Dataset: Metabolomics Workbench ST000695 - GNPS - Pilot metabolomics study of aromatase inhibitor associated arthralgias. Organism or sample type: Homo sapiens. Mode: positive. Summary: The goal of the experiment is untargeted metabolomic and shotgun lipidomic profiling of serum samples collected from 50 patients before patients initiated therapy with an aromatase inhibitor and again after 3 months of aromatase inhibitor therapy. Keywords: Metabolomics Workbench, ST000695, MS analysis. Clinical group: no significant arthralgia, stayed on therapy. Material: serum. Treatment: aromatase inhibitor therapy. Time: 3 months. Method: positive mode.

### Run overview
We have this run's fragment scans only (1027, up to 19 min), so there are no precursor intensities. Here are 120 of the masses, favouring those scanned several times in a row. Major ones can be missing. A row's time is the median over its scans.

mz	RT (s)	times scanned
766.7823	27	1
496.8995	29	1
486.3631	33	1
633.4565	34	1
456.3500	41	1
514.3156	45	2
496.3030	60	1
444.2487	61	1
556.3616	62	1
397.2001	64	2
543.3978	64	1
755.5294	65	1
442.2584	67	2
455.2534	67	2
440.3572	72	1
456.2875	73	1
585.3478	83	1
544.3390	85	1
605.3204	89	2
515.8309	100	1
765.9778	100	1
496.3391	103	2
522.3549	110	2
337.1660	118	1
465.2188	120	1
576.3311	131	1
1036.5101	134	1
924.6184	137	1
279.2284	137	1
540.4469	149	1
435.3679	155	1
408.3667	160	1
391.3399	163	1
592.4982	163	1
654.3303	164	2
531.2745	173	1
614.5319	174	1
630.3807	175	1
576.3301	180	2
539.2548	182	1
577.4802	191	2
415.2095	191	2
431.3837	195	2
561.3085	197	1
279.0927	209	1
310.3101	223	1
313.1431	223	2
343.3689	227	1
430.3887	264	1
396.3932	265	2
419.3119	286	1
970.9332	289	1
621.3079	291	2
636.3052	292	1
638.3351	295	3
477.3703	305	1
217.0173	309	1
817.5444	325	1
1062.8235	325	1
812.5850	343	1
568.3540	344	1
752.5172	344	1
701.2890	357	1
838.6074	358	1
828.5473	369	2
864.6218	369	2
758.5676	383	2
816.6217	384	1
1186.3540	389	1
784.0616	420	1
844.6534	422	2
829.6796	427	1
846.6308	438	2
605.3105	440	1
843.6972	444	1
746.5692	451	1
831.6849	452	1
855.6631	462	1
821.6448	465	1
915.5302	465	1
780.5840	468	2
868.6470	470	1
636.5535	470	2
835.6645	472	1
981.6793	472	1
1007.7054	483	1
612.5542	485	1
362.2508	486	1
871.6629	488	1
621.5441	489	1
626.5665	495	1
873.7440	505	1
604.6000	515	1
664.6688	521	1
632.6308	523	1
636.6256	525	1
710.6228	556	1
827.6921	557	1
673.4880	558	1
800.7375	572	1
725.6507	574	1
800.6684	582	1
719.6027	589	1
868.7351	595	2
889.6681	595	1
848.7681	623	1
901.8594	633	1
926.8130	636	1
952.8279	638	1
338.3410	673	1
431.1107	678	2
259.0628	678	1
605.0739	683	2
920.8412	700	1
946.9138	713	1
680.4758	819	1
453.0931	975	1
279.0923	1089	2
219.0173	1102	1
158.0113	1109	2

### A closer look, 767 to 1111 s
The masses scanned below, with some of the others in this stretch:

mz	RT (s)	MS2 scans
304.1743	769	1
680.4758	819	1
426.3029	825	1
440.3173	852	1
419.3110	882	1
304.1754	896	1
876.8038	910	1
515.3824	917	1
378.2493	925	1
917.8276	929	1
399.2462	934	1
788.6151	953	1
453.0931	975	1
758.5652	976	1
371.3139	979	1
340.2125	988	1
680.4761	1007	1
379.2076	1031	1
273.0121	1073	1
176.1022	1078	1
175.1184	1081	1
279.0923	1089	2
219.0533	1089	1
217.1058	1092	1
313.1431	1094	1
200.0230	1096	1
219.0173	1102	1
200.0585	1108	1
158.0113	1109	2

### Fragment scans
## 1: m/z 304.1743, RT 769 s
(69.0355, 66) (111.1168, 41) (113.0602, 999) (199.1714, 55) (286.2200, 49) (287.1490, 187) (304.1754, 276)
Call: Precursor loses NH3 to 287.1490. Ranked ion formulas (unconfirmed): C14H26NO6+, score 0.89. Assuming C14H26NO6+: fragment formulas: 287.1490 C14H23O6+, 113.0602 C6H9O2+, 111.1168 C8H15+.

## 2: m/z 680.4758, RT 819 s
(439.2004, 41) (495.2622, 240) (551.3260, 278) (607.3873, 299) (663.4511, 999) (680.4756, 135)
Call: Likely Tris(2,4-di-tert-butylphenyl)phosphate, CC(C)(C)c1ccc(OP(=O)(Oc2ccc(C(C)(C)C)cc2C(C)(C)C)Oc2ccc(C(C)(C)C)cc2C(C)(C)C)c(C(C)(C)C)c1 or a close isomer (C42H63O4P, [M+NH4]+).
Peaks:
680.4756 = C42H67NO4P+ (precursor)
663.4511 = C42H64O4P+ loss of NH3
607.3873 = C38H56O4P+ loss of C4H11N
551.3260 = C34H48O4P+
439.2004 = C26H32O4P+
Structure candidates for C42H63O4P [M+NH4]+, most likely first:
Tris(2,4-di-tert-butylphenyl)phosphate, CC(C)(C)c1ccc(OP(=O)(Oc2ccc(C(C)(C)C)cc2C(C)(C)C)Oc2ccc(C(C)(C)C)cc2C(C)(C)C)c(C(C)(C)C)c1, p=0.41
tris(3,5-ditert-butylphenyl) phosphate, CC(C)(C)c1cc(OP(=O)(Oc2cc(C(C)(C)C)cc(C(C)(C)C)c2)Oc2cc(C(C)(C)C)cc(C(C)(C)C)c2)cc(C(C)(C)C)c1, p=0.04
not listed, p=0.55

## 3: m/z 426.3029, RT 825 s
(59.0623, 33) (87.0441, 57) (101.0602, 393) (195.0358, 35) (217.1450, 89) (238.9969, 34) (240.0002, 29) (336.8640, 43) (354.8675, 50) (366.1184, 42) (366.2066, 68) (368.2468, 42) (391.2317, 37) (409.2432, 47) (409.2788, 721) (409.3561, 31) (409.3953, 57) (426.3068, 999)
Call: Tentative composition C20H44NO8+.
Peaks:
426.3068 = C20H44NO8+ (precursor)
409.2788 = C20H41O8+ loss of NH3
217.1450 = C11H21O4+
101.0602 = C5H9O2+
87.0441 = C4H7O2+
Structure candidates for C20H40O8 [M+NH4]+, most likely first:
CC(=O)OCC(C)OCC(C)OCC(C)OCC(C)OCC(C)OCC(C)O (in silico), p=0.11
not listed, p=0.89

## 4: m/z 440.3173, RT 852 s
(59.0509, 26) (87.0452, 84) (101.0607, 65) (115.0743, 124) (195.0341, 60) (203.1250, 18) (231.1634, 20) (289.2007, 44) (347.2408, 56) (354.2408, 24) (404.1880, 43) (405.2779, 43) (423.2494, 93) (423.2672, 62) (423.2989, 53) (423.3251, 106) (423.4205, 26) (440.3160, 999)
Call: Low-mass fragments fit 101.0607 C5H9O2+, 87.0452 C4H7O2+.

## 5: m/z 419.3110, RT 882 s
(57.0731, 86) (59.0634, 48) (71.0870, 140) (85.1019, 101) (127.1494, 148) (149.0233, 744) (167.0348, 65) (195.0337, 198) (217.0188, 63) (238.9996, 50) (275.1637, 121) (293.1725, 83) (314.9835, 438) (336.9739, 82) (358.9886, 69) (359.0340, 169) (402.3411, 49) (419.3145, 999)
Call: Tentatively Diisononyl phthalate, CC(C)CCCCCCOC(=O)c1ccccc1C(=O)OCCCCCCC(C)C or a related isomer (C26H42O4, [M+H]+).

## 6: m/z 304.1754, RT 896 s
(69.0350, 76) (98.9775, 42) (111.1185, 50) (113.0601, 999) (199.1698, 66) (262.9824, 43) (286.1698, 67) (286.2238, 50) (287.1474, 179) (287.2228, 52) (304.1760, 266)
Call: Ranked ion formulas (unconfirmed): C14H26NO6+, score 0.59. Assuming C14H26NO6+: assigned product ions: 287.1474 C14H23O6+, 199.1698 C12H23O2+, 113.0601 C6H9O2+.

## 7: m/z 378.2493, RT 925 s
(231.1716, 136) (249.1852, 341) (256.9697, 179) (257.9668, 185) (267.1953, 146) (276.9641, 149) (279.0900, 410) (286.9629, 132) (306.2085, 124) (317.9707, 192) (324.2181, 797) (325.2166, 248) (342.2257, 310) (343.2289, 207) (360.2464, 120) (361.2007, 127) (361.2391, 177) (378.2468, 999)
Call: Tentative composition C18H36NO7+. A better scan would help confirm this.

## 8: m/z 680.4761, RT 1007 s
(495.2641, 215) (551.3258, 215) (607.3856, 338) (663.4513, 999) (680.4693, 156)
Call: Likely Tris(2,4-di-tert-butylphenyl)phosphate, CC(C)(C)c1ccc(OP(=O)(Oc2ccc(C(C)(C)C)cc2C(C)(C)C)Oc2ccc(C(C)(C)C)cc2C(C)(C)C)c(C(C)(C)C)c1 or a close isomer (C42H63O4P, [M+NH4]+).
Peaks:
663.4513 = C42H64O4P+ loss of NH3
551.3258 = C34H48O4P+
495.2641 = C30H40O4P+
Structure candidates for C42H63O4P [M+NH4]+, most likely first:
Tris(2,4-di-tert-butylphenyl)phosphate, CC(C)(C)c1ccc(OP(=O)(Oc2ccc(C(C)(C)C)cc2C(C)(C)C)Oc2ccc(C(C)(C)C)cc2C(C)(C)C)c(C(C)(C)C)c1, p=0.41
tris(3,5-ditert-butylphenyl) phosphate, CC(C)(C)c1cc(OP(=O)(Oc2cc(C(C)(C)C)cc(C(C)(C)C)c2)Oc2cc(C(C)(C)C)cc(C(C)(C)C)c2)cc(C(C)(C)C)c1, p=0.04
not listed, p=0.55

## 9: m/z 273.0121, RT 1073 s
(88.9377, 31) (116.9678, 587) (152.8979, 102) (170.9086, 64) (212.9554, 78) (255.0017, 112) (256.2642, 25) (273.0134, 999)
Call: Reads as inorganic or metal-containing ion.

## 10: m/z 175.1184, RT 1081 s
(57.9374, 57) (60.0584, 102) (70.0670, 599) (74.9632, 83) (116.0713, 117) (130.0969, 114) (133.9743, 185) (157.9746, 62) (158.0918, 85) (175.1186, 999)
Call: Ion formula C6H15N4O2+; adduct and structure open. A better scan would help confirm this.

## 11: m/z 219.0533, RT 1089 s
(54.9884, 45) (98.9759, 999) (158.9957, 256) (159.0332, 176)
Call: Reads as metal adduct ion.

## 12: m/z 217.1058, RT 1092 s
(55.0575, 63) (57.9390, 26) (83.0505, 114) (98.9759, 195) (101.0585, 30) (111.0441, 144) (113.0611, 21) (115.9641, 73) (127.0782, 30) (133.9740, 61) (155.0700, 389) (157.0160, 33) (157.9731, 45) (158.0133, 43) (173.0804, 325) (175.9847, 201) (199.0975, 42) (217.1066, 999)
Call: Tentatively Lactone G (AA-DEG), O=C1CCCCC(=O)OCCOCCO1 (C10H16O5, [M+H]+).
Peaks:
217.1066 = C10H17O5+ (precursor)
199.0975 = C10H15O4+ loss of H2O
173.0804 = C8H13O4+ loss of C2H4O
155.0700 = C8H11O3+ loss of C2H6O2
113.0611 = C6H9O2+
111.0441 = C6H7O2+
83.0505 = C5H7O+
Structure candidates, most likely first:
Lactone G (AA-DEG), O=C1CCCCC(=O)OCCOCCO1 as [M+H]+, p=0.68
bis(2-hydroxyethyl) hexanedioate, O=C(CCCCC(=O)OCCO)OCCO as [M+H-H2O]+, p=0.07
not listed, p=0.25

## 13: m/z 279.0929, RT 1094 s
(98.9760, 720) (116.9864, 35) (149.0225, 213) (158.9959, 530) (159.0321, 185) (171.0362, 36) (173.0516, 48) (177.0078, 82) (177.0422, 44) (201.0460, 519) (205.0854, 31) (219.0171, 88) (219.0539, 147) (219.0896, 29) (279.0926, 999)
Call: Ion formula C18H16OP+; adduct and structure open. Much of the strong signal is not assigned to this ion.

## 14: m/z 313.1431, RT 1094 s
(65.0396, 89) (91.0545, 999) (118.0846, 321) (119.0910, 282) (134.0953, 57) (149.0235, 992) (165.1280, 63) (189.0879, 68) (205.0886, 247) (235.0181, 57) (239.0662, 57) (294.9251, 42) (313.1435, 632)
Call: Low-mass fragments fit 91.0545 C7H7+, 65.0396 C5H5+. Often a marker: 91.0545 (benzyl or tropylium); isomers are possible.

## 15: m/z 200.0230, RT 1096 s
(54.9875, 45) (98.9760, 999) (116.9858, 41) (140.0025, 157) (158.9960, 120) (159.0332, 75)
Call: Reads as calcium adduct ion (CaC6H10NO4+).

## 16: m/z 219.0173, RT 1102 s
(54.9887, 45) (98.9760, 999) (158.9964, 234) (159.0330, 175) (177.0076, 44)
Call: Reads as metal adduct ion.

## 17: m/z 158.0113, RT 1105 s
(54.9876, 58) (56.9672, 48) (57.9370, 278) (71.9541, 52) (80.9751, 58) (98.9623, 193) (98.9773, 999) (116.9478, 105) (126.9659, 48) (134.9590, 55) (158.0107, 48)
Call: Reads as inorganic or metal-containing ion.

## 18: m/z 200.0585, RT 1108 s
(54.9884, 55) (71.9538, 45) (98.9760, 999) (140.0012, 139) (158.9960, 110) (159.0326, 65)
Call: Reads as calcium adduct ion (CaC7H14NO3+).

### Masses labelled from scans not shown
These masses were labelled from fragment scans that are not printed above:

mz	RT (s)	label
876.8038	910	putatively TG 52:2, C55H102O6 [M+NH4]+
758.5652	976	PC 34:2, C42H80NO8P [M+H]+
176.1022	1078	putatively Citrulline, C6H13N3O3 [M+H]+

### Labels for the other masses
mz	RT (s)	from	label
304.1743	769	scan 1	not assigned
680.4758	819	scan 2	likely Tris(2,4-di-tert-butylphenyl)phosphate or an isomer, C42H63O4P [M+NH4]+, usually a lab contaminant
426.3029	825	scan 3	tentatively C20H44NO8+
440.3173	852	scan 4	not assigned
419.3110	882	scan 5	tentatively Diisononyl phthalate or an isomer, C26H42O4 [M+H]+, usually a lab contaminant
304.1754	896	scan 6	not assigned
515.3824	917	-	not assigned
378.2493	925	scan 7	tentatively C18H36NO7+
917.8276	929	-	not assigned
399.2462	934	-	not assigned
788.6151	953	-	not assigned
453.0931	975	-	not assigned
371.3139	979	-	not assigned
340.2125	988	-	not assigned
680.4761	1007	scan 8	likely Tris(2,4-di-tert-butylphenyl)phosphate or an isomer, C42H63O4P [M+NH4]+, usually a lab contaminant
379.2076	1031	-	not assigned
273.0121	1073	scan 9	probably an inorganic or metal-containing ion
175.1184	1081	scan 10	probably C6H15N4O2+
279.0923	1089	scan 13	probably C18H16OP+ (the spectrum may be mixed)
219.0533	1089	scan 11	probably a metal adduct ion
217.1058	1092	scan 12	tentatively Lactone G (AA-DEG), C10H16O5 [M+H]+, usually a lab contaminant
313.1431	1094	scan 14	not assigned
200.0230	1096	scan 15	probably a calcium adduct ion
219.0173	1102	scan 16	probably a metal adduct ion
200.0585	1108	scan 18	probably a calcium adduct ion
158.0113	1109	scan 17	probably an inorganic or metal-containing ion